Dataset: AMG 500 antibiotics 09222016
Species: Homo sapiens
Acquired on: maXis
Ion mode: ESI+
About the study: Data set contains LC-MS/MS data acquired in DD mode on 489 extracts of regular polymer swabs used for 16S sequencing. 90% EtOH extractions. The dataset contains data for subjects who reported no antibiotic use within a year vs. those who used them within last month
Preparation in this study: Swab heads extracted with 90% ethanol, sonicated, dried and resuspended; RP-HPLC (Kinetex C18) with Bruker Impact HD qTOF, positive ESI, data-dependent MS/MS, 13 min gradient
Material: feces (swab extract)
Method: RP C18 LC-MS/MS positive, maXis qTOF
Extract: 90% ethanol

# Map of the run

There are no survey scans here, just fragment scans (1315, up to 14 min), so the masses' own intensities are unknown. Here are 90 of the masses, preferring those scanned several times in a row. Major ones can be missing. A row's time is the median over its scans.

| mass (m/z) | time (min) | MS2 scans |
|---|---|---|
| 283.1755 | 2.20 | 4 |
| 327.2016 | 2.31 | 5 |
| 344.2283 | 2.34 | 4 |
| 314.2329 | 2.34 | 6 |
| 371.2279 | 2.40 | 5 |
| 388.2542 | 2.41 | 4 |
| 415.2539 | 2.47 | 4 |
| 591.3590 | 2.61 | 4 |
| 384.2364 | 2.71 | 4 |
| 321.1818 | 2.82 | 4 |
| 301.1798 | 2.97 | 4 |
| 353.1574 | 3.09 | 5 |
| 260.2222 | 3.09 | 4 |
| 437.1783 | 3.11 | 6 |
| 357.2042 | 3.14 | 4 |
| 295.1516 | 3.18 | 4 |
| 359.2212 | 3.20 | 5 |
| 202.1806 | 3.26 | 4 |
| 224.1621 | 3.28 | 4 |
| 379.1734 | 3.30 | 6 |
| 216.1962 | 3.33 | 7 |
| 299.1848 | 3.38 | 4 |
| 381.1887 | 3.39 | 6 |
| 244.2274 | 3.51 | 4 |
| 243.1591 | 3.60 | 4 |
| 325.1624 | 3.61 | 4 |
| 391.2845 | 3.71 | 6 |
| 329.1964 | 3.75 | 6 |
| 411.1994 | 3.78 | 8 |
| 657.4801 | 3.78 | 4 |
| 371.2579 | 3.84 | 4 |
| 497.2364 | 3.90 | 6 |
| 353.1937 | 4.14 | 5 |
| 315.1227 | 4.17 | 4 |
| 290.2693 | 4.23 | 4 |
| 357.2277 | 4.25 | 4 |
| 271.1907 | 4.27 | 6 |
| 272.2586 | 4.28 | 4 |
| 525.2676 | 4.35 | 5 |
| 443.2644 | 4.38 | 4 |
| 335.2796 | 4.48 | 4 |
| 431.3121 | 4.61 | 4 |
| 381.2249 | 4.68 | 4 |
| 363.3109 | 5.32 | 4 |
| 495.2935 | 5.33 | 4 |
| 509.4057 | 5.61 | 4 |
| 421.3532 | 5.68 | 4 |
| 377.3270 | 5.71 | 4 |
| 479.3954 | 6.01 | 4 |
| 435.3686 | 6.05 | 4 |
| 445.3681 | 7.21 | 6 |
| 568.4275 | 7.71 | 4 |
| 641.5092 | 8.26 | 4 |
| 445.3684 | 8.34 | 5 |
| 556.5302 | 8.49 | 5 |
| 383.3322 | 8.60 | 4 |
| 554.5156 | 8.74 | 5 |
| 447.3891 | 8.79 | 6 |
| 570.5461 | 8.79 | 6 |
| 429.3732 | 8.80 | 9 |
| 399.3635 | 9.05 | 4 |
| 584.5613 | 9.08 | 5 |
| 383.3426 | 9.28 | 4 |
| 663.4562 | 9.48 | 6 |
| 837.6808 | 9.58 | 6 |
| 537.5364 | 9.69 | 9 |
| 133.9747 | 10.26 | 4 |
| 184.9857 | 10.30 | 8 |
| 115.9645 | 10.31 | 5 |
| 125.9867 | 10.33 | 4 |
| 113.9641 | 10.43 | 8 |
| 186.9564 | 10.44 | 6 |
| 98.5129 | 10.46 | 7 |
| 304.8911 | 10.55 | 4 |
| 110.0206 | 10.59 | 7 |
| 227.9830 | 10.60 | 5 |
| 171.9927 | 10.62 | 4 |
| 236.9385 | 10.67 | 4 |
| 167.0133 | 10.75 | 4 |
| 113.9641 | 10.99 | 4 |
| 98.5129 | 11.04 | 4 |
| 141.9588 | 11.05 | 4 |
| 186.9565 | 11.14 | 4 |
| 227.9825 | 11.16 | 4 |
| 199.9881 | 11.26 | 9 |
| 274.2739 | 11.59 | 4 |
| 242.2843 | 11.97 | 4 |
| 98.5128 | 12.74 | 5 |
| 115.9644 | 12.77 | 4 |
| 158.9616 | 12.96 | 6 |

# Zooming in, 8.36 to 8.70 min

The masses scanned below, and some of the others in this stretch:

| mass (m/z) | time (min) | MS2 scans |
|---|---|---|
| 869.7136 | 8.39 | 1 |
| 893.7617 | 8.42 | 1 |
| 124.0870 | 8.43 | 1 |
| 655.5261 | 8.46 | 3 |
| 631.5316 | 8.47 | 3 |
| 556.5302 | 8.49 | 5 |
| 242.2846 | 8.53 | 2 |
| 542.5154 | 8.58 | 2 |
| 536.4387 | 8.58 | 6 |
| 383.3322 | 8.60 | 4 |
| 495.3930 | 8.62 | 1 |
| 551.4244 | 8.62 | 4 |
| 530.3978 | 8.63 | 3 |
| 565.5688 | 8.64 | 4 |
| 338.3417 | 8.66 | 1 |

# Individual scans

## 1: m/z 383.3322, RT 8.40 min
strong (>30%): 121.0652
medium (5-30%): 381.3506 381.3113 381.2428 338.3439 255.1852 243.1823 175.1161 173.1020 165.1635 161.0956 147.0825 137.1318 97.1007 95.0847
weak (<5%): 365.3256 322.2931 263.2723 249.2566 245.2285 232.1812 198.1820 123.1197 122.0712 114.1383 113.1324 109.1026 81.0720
Ranked ion formulas (unconfirmed): C27H43O+, score 0.61. Under C27H43O+: assigned ions: 249.2566 C18H33+, 165.1635 C12H21+, 161.0956 C11H13O+, 137.1318 C10H17+, 121.0652 C8H9O+, 97.1007 C7H13+, 95.0847 C7H11+. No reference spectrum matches.

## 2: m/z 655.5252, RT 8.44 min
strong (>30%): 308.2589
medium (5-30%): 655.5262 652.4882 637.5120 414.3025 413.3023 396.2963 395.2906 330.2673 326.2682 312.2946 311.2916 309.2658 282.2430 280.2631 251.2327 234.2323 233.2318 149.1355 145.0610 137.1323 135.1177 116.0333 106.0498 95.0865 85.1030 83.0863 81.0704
C37H71N2O7+; most likely C37H70N2O7 as [M+H]+. No structure assigned. Likely class: Carboxylic acids and derivatives.
Assigned peaks:
655.5262 C37H71N2O7+ (precursor)
637.5120 C37H69N2O6+ loss of H2O
413.3023 C22H41N2O5+
395.2906 C22H39N2O4+
330.2673 C21H34N2O+•
326.2682 C19H36NO3+
308.2589 C19H34NO2+
282.2430 C17H32NO2+
280.2631 C18H34NO+
145.0610 C5H9N2O3+
137.1323 C10H17+
135.1177 C10H15+
106.0498 C3H8NO3+
95.0865 C7H11+
83.0863 C6H11+
81.0704 C6H9+

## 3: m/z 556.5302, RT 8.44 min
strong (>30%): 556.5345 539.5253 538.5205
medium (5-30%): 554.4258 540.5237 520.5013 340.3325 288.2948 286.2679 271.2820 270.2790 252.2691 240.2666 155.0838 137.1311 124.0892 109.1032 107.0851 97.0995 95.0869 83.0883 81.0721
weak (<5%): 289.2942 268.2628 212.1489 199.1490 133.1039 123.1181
C34H70NO4+; most likely C34H69NO4 as [M+H]+. No structure assigned. Likely class: Sphingolipids.
Assigned peaks:
556.5345 C34H70NO4+ (precursor)
538.5205 C34H68NO3+ loss of H2O
270.2790 C17H36NO+
268.2628 C17H34NO+
252.2691 C17H34N+
199.1490 C15H19+
107.0851 C8H11+

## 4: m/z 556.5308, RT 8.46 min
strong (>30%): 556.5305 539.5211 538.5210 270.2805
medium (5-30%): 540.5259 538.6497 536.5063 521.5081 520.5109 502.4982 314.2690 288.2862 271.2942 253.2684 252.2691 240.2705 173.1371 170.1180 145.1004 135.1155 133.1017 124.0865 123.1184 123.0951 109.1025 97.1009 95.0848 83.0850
C34H70NO4+; most likely C34H69NO4 as [M+H]+. No structure assigned. Likely class: Sphingolipids.
Assigned peaks:
556.5305 C34H70NO4+ (precursor)
538.5210 C34H68NO3+ loss of H2O
520.5109 C34H66NO2+ loss of 2 H2O
502.4982 C34H64NO+ loss of 3 H2O
314.2690 C18H36NO3+
270.2805 C17H36NO+
252.2691 C17H34N+
240.2705 C16H34N+
170.1180 C9H16NO2+
145.1004 C11H13+
133.1017 C10H13+
97.1009 C7H13+
95.0848 C7H11+
83.0850 C6H11+

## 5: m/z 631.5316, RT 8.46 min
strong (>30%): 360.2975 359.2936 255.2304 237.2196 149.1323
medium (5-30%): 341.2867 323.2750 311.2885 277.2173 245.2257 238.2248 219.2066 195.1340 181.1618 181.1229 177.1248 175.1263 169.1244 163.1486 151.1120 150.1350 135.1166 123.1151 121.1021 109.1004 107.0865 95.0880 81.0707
Best ion formula, uncertain: C40H71O5+.
Assigned peaks:
359.2936 C24H39O2+
341.2867 C24H37O+
323.2750 C24H35+
277.2173 C18H29O2+
245.2257 C18H29+
181.1229 C11H17O2+
163.1486 C12H19+
151.1120 C10H15O+
149.1323 C11H17+
135.1166 C10H15+
121.1021 C9H13+
109.1004 C8H13+
107.0865 C8H11+
81.0707 C6H9+

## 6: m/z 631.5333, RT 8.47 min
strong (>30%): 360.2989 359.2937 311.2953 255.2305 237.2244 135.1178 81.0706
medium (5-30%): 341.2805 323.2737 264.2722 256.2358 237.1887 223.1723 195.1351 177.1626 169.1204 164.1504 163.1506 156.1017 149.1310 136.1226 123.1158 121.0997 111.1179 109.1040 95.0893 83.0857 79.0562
Best ion formula, uncertain: C40H71O5+. A better scan would help confirm this.

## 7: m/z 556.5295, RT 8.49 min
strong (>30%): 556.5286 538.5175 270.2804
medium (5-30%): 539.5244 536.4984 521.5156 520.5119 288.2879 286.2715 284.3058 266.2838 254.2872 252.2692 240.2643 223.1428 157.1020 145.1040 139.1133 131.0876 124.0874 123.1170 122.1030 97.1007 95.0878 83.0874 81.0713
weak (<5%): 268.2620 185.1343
A weak lead: Cer 34:0;O3, C34H69NO4, [M+H]+. A better scan would help confirm this.
Assigned peaks:
556.5286 C34H70NO4+ (precursor)
538.5175 C34H68NO3+ loss of H2O
520.5119 C34H66NO2+ loss of 2 H2O
270.2804 C17H36NO+
266.2838 C18H36N+
252.2692 C17H34N+
157.1020 C12H13+
123.1170 C9H15+
97.1007 C7H13+

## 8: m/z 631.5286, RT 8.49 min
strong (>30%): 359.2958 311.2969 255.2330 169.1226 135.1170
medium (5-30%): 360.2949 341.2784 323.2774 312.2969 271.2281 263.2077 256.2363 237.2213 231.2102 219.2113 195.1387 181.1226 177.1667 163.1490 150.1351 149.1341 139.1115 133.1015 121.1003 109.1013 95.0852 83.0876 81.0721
Best ion formula, uncertain: C40H71O5+.
Assigned peaks:
359.2958 C24H39O2+
311.2969 C20H39O2+
271.2281 C16H31O3+
255.2330 C16H31O2+
237.2213 C16H29O+
231.2102 C17H27+
219.2113 C16H27+
195.1387 C12H19O2+
181.1226 C11H17O2+
169.1226 C10H17O2+
163.1490 C12H19+
139.1115 C9H15O+
135.1170 C10H15+
133.1015 C10H13+
109.1013 C8H13+
95.0852 C7H11+

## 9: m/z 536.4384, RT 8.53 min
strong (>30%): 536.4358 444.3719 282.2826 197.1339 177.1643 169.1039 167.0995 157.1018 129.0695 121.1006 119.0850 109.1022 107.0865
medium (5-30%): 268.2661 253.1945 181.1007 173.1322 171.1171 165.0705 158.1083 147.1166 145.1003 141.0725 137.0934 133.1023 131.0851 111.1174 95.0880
Small ions: 173.1322 C13H17+, 171.1171 C13H15+, 157.1018 C12H13+, 147.1166 C11H15+, 133.1023 C10H13+, 131.0851 C10H11+, 129.0695 C10H9+, 121.1006 C9H13+, 119.0850 C9H11+, 111.1174 C8H15+, 109.1022 C8H13+, 107.0865 C8H11+. No formula scored well. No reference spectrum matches.

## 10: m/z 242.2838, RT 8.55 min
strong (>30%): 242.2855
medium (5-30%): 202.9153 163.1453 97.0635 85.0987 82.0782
Composition C16H36N+; not identified further.

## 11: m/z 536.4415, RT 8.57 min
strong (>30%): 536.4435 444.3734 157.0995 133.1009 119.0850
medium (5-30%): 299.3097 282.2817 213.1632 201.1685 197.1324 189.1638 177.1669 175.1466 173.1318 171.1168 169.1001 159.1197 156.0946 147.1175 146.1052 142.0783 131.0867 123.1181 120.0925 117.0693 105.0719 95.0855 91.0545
Small ions: 171.1168 C13H15+, 147.1175 C11H15+, 133.1009 C10H13+, 131.0867 C10H11+, 119.0850 C9H11+, 117.0693 C9H9+, 95.0855 C7H11+, 91.0545 C7H7+. Often a marker: 91.0545 (benzyl or tropylium); isomers are possible. No formula scored well. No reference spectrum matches.

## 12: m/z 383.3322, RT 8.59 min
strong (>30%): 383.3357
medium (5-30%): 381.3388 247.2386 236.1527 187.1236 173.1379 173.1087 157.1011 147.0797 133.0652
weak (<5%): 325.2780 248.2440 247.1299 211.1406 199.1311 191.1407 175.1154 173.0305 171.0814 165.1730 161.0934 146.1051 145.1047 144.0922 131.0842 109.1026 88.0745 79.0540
Small ions: 157.1011 C12H13+, 79.0540 C6H7+. No formula scored well. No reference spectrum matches.

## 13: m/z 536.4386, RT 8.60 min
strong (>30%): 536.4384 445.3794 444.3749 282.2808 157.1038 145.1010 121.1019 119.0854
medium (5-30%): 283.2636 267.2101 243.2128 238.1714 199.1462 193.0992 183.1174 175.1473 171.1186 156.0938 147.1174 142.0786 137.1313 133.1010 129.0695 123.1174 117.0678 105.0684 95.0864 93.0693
Small ions: 147.1174 C11H15+, 145.1010 C11H13+, 133.1010 C10H13+, 129.0695 C10H9+, 123.1174 C9H15+, 121.1019 C9H13+, 119.0854 C9H11+, 95.0864 C7H11+, 93.0693 C7H9+. No formula scored well. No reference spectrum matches.

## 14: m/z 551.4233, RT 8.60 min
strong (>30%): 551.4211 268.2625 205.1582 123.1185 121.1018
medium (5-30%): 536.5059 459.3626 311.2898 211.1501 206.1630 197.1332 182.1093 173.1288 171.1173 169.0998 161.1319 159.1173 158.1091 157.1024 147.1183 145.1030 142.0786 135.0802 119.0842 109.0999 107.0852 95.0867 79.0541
Best ion formula, uncertain: C40H55O+.

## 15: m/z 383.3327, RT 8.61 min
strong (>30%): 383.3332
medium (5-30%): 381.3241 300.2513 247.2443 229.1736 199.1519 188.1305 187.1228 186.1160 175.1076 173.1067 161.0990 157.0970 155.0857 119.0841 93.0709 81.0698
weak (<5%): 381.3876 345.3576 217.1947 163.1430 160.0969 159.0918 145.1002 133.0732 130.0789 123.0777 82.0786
Best ion formula, uncertain: C27H43O+. A better scan would help confirm this.

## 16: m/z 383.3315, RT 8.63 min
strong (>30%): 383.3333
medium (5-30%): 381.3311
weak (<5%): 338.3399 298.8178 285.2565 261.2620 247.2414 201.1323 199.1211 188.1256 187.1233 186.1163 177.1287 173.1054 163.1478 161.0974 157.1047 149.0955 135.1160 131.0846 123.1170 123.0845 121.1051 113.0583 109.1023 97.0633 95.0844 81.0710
Best ion formula, uncertain: C27H43O+.

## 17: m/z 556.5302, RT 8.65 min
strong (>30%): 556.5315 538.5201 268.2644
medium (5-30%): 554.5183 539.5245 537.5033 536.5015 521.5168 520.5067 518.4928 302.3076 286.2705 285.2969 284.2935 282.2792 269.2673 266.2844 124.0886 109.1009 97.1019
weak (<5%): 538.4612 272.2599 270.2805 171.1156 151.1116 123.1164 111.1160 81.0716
C34H70NO4+; most likely C34H69NO4 as [M+H]+. No structure assigned. Likely class: Sphingolipids.
Assigned peaks:
556.5315 C34H70NO4+ (precursor)
538.5201 C34H68NO3+ loss of H2O
520.5067 C34H66NO2+ loss of 2 H2O
302.3076 C18H40NO2+
284.2935 C18H38NO+
282.2792 C18H36NO+
270.2805 C17H36NO+
268.2644 C17H34NO+
266.2844 C18H36N+
111.1160 C8H15+
109.1009 C8H13+
97.1019 C7H13+

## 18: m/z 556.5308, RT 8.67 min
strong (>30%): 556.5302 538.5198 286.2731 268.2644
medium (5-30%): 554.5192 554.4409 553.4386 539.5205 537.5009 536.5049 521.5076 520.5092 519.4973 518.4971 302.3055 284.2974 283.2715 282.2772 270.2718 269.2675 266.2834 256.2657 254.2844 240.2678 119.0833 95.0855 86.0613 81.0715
Probably Cer 34:0;O3, C34H69NO4, as [M+H]+. A better scan would help confirm this.
Assigned peaks:
556.5302 C34H70NO4+ (precursor)
538.5198 C34H68NO3+ loss of H2O
520.5092 C34H66NO2+ loss of 2 H2O
302.3055 C18H40NO2+
286.2731 C17H36NO2+
268.2644 C17H34NO+
266.2834 C18H36N+
254.2844 C17H36N+
240.2678 C16H34N+
95.0855 C7H11+

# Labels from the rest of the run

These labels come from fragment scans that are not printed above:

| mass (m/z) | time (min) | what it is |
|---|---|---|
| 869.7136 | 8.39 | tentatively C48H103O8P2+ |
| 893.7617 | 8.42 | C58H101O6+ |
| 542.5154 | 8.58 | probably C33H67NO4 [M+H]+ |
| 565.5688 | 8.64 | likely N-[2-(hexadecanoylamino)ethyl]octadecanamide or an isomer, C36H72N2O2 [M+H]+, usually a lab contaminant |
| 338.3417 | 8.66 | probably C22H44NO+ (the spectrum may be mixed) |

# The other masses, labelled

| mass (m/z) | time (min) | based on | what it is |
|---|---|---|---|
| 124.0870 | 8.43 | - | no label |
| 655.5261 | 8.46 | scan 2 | probably C37H70N2O7 [M+H]+ |
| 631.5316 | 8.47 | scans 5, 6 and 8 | tentatively C40H71O5+ |
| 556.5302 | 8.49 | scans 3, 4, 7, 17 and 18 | likely Cer 34:0;O3, C34H69NO4 [M+H]+ |
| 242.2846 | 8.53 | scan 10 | probably C16H36N+ |
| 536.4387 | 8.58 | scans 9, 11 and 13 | no label |
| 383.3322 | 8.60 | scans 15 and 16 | tentatively C27H43O+ |
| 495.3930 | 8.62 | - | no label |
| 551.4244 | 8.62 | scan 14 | tentatively C40H55O+ |
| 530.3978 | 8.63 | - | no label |